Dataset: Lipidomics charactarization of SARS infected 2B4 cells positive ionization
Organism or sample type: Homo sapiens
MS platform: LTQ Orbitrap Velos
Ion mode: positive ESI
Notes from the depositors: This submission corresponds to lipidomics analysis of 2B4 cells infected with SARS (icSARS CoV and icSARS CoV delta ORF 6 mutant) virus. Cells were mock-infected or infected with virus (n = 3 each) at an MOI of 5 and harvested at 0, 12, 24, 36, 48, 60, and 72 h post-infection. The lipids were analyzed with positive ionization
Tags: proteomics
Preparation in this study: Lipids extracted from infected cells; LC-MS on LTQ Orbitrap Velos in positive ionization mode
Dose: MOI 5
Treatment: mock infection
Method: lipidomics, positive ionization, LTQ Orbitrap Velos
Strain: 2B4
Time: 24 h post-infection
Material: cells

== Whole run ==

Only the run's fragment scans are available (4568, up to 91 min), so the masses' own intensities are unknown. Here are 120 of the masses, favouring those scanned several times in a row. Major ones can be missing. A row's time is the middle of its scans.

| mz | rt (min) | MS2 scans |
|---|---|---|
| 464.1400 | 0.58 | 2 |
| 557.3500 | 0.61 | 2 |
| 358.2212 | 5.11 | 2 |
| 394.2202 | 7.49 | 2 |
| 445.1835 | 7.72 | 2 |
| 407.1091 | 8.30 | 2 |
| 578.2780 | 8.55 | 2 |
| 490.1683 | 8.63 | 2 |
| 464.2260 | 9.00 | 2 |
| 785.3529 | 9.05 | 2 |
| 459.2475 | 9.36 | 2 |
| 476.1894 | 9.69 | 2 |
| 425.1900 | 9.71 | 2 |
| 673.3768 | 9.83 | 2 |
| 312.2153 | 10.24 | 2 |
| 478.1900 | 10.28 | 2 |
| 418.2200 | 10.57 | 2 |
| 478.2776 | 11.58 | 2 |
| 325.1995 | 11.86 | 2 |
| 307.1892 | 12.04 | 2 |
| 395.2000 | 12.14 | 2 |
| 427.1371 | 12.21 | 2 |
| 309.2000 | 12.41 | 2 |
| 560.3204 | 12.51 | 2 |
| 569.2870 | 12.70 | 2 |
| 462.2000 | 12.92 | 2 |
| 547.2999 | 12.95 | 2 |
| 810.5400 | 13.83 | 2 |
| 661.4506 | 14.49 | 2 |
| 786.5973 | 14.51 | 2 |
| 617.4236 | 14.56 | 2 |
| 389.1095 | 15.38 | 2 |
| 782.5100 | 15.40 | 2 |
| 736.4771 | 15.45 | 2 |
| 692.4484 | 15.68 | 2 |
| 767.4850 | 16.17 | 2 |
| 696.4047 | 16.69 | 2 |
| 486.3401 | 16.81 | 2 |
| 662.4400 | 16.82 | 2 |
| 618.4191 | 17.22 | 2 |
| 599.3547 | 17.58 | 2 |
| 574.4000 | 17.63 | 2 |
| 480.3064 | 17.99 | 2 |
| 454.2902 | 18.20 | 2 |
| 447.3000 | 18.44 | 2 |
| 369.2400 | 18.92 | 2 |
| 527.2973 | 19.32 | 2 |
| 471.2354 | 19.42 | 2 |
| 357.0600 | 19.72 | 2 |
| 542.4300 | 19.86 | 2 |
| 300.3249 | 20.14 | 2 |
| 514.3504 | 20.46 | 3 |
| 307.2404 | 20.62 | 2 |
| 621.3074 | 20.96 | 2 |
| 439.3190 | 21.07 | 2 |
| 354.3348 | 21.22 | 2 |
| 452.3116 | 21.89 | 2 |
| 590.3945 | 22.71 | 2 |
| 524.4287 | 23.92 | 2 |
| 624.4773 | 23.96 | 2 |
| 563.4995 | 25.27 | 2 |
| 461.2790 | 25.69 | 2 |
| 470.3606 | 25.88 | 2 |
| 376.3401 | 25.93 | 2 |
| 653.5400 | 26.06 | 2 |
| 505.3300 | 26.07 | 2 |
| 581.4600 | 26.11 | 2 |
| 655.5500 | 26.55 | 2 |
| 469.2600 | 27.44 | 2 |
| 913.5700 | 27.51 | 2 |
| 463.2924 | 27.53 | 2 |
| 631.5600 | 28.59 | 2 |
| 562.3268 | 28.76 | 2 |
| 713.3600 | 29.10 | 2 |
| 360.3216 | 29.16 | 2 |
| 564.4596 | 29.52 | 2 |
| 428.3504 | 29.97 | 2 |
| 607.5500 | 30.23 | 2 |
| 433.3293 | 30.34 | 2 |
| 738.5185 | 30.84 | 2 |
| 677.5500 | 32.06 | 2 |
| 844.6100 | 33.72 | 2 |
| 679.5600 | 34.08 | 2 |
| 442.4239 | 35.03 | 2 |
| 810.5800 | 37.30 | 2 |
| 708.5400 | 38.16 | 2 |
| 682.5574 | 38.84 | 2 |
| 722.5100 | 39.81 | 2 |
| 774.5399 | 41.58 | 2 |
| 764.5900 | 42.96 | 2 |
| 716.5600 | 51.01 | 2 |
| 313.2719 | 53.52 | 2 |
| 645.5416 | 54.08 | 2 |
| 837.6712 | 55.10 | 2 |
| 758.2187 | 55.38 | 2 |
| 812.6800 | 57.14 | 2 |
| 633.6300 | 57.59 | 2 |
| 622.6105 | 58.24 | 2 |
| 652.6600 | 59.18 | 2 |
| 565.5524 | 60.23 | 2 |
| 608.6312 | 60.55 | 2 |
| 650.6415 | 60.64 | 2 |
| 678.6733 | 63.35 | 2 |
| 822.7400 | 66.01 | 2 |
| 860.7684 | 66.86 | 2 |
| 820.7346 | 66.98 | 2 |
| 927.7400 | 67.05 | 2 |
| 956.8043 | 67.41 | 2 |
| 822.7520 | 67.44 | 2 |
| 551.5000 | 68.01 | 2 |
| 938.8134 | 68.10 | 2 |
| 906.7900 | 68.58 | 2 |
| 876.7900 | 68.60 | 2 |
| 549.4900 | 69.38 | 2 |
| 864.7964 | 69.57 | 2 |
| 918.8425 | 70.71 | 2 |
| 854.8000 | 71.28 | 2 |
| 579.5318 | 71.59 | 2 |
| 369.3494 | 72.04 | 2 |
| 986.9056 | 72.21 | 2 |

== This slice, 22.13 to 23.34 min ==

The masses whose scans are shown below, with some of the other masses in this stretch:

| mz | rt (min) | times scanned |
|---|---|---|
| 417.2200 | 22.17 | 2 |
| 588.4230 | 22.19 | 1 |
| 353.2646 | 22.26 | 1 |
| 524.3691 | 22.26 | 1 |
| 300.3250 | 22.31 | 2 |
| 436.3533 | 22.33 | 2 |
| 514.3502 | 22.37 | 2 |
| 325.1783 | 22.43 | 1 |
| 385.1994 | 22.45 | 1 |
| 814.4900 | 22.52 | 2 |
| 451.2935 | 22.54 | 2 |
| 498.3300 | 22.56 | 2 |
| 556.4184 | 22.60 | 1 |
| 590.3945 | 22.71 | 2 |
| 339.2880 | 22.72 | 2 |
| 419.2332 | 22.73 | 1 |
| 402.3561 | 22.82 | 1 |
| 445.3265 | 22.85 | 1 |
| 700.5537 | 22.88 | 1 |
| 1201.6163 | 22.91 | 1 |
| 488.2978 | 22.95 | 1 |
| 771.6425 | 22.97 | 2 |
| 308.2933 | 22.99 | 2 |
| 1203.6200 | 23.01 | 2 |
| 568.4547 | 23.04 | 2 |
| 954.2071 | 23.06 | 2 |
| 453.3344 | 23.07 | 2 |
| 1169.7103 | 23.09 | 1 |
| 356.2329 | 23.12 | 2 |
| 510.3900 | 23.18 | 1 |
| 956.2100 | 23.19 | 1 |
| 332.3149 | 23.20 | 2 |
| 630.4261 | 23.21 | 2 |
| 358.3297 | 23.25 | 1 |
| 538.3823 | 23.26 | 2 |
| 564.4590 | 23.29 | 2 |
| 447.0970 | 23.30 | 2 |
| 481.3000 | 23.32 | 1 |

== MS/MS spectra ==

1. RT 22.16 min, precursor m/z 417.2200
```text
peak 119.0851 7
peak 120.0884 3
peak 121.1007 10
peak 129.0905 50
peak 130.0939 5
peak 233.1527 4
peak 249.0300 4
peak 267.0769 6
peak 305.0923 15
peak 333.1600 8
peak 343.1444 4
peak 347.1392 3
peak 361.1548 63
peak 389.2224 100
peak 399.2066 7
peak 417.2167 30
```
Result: Small ions: 129.0905 C7H13O2+, 121.1007 C9H13+, 119.0851 C9H11+. No formula scored well. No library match.

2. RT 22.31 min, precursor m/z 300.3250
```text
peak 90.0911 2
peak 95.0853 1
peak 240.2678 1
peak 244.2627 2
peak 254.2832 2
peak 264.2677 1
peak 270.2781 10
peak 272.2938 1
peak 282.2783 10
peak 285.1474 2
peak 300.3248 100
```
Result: Best ion formula, uncertain: C19H42NO+. This scan alone may not settle the call. Confidence 0.90.
Peak formulas, by exact mass:
  90.0911 = C4H12NO+
  95.0853 = C7H11+
  240.2678 = C16H34N+ loss of C3H8O
  244.2627 = C15H34NO+ loss of C4H8
  254.2832 = C17H36N+ loss of C2H6O
  270.2781 = C17H36NO+ loss of C2H6
  272.2938 = C17H38NO+ loss of C2H4
  300.3248 = C19H42NO+ precursor

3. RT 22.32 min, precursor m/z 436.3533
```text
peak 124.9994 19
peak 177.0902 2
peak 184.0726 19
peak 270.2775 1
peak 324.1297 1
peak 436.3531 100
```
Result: C23H51NO4P+; most likely C23H50NO4P as [M+H]+. No structure assigned. Confidence 0.82.
Candidates, with the chance of each:
  2-[hydroxy(octadecoxy)phosphoryl]oxyethyl-trimethylazanium, CCCCCCCCCCCCCCCCCCOP(=O)([O-])OCC[N+](C)(C)C as [M+H]+, p=0.48
  CCCCCCCCCCCCCCCCC(C)OP(=O)(O)OCC[N+](C)(C)C as [M+H]+, p=0.05
  none of these, p=0.47
Peak formulas, by exact mass:
  124.9994 = C2H6O4P+
  184.0726 = C5H15NO4P+
  436.3531 = C23H51NO4P+ precursor

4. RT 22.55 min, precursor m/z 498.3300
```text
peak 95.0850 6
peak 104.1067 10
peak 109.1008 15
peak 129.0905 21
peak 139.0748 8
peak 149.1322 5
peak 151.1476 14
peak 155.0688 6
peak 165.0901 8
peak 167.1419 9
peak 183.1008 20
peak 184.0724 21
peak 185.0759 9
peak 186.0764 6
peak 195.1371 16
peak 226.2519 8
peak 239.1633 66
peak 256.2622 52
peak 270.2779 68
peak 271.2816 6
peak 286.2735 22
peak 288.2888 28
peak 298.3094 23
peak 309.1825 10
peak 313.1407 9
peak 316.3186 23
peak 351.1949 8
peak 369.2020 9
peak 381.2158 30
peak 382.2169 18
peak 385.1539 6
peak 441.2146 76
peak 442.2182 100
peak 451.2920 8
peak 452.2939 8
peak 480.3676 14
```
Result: Small ions: 151.1476 C11H19+, 149.1322 C11H17+, 129.0905 C7H13O2+, 109.1008 C8H13+, 104.1067 C5H14NO+, 95.0850 C7H11+. No formula scored well. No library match.

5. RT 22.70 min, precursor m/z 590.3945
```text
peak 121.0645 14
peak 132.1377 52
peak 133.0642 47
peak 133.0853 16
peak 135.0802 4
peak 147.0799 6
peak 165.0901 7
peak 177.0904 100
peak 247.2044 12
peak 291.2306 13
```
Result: Small ions: 133.0853 C6H13O3+, 132.1377 C7H18NO+, 121.0645 C8H9O+. Commonly read as 133.0853 (polyethylene glycol unit), though other structures fit. No formula scored well. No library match.

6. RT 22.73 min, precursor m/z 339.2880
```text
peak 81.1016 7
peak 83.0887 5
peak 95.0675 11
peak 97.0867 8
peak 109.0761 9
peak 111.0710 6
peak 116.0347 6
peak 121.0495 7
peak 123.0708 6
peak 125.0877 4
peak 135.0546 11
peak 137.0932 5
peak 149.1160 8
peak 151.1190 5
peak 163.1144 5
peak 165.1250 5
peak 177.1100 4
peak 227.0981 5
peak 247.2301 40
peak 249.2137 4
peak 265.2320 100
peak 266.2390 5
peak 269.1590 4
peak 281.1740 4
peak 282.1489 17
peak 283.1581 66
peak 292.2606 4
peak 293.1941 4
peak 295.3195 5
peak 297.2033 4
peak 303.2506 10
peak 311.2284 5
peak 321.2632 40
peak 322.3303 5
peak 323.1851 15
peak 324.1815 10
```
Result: Composition C21H39O3+; not identified further. This scan alone may not settle the call. Some main peaks are unassigned, so the spectrum may be mixed.

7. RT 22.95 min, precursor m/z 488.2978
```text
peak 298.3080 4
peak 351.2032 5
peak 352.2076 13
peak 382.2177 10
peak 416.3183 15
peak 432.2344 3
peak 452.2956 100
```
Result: Best ion formula, uncertain: C28H42NO6+. This scan alone may not settle the call. Some main peaks are unassigned, so the spectrum may be mixed.

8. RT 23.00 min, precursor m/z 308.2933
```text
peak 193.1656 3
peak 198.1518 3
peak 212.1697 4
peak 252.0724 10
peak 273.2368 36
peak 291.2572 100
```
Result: Composition C20H38NO+; not identified further. This scan alone may not settle the call.

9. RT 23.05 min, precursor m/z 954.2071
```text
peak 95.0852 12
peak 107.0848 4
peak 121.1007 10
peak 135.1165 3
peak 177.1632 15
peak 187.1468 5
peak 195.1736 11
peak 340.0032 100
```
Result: Small ions: 121.1007 C9H13+, 95.0852 C7H11+. No formula scored well. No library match.

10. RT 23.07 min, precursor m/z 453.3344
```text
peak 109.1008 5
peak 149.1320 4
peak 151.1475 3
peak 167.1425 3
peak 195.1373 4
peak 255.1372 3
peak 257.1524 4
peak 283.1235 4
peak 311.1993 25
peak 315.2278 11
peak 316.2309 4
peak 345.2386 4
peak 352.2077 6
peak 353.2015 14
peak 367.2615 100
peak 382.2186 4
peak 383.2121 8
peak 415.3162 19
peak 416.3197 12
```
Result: Best ion formula, uncertain: C30H45O3+. Confidence 0.78.
Peak formulas, by exact mass:
  109.1008 = C8H13+
  311.1993 = C21H27O2+
  367.2615 = C25H35O2+ loss of C5H10O

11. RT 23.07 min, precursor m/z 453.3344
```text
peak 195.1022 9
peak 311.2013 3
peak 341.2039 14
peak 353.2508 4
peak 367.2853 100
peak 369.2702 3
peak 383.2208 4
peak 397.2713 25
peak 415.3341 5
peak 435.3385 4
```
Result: Best ion formula, uncertain: C30H45O3+. This scan alone may not settle the call. Some main peaks are unassigned, so the spectrum may be mixed.

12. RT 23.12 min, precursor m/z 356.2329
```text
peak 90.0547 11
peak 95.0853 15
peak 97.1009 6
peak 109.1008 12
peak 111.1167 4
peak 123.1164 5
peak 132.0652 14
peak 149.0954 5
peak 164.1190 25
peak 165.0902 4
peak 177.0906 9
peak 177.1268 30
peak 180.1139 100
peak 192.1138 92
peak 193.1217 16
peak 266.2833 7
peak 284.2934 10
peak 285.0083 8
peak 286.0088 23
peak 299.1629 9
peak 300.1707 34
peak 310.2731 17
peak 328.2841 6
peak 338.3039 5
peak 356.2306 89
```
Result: Losses from the precursor: C4H8 to 300.1707. Small ions: 132.0652 C5H10NO3+, 123.1164 C9H15+, 109.1008 C8H13+, 97.1009 C7H13+, 95.0853 C7H11+, 90.0547 C3H8NO2+. No formula scored well. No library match.

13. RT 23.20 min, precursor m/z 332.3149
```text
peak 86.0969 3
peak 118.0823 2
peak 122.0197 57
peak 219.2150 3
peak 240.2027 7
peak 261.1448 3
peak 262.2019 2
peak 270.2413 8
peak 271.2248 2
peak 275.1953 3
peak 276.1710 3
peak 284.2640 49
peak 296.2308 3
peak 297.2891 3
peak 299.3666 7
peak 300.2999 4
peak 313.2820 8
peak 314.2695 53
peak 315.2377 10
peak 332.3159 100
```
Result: Best ion formula, uncertain: C19H42NO3+. This scan alone may not settle the call. Some main peaks are unassigned, so the spectrum may be mixed.

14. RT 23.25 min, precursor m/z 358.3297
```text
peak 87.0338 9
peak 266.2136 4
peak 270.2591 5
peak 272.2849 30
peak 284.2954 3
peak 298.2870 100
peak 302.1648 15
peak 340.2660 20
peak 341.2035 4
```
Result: Best ion formula, uncertain: C21H44NO3+. This scan alone may not settle the call.

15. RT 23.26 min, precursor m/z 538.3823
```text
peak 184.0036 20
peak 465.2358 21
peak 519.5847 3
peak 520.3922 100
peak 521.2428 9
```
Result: Composition C27H57NO7P+; not identified further. This scan alone may not settle the call. Some main peaks are unassigned, so the spectrum may be mixed.

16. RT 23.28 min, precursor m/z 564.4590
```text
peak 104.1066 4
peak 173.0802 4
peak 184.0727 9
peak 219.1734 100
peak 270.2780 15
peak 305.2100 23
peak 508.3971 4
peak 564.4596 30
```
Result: Ranked ion formulas (unconfirmed): C34H62NO5+ 0.89. If C34H62NO5+: fragment formulas: 508.3971 C30H54NO5+, 305.2100 C19H29O3+, 270.2780 C17H36NO+, 219.1734 C15H23O+, 173.0802 C8H13O4+. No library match.

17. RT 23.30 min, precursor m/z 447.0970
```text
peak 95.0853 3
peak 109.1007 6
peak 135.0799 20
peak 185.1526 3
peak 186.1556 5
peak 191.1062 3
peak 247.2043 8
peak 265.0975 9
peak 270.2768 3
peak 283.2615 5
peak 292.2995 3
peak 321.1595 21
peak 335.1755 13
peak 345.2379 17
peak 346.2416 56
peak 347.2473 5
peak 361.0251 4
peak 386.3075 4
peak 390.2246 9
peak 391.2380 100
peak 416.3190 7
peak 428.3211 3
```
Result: Small ions: 135.0799 C9H11O+, 109.1007 C8H13+. No formula scored well. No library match.

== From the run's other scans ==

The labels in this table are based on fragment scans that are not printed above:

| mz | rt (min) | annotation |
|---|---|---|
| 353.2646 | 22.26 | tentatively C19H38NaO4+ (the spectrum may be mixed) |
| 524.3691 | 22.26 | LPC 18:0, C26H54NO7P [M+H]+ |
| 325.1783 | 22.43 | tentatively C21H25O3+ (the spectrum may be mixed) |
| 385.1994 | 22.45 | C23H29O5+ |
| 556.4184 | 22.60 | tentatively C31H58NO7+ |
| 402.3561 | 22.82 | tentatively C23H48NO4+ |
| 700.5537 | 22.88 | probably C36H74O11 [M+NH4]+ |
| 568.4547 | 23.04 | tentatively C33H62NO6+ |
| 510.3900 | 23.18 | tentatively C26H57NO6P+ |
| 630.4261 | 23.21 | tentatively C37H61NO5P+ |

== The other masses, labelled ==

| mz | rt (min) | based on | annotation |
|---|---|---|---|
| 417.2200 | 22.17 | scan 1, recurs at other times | unlabelled (perhaps background, or a peak's tail) |
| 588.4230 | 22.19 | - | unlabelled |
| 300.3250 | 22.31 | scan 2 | tentatively C19H42NO+ |
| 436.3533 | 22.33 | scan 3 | probably C23H50NO4P [M+H]+ |
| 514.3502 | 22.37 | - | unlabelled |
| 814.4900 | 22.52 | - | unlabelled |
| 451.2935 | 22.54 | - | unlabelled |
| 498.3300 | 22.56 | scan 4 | unlabelled |
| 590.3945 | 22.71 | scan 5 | unlabelled |
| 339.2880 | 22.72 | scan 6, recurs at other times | probably C21H39O3+ (the spectrum may be mixed) (perhaps background, or a peak's tail) |
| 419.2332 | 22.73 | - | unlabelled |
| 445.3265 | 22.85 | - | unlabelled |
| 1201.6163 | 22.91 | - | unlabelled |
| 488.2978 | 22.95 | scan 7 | tentatively C28H42NO6+ (the spectrum may be mixed) |
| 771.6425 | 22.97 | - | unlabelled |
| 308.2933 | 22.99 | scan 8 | probably C20H38NO+ |
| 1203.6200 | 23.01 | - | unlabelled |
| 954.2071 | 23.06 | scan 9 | unlabelled |
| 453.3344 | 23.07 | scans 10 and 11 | tentatively C30H45O3+ |
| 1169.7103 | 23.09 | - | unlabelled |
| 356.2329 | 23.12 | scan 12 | unlabelled |
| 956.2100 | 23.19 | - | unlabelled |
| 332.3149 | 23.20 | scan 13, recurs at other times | tentatively C19H42NO3+ (the spectrum may be mixed) (perhaps background, or a peak's tail) |
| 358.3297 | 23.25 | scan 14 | tentatively C21H44NO3+ |
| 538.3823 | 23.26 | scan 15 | probably C27H57NO7P+ (the spectrum may be mixed) |
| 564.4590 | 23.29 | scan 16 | unlabelled |
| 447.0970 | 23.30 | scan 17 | unlabelled |
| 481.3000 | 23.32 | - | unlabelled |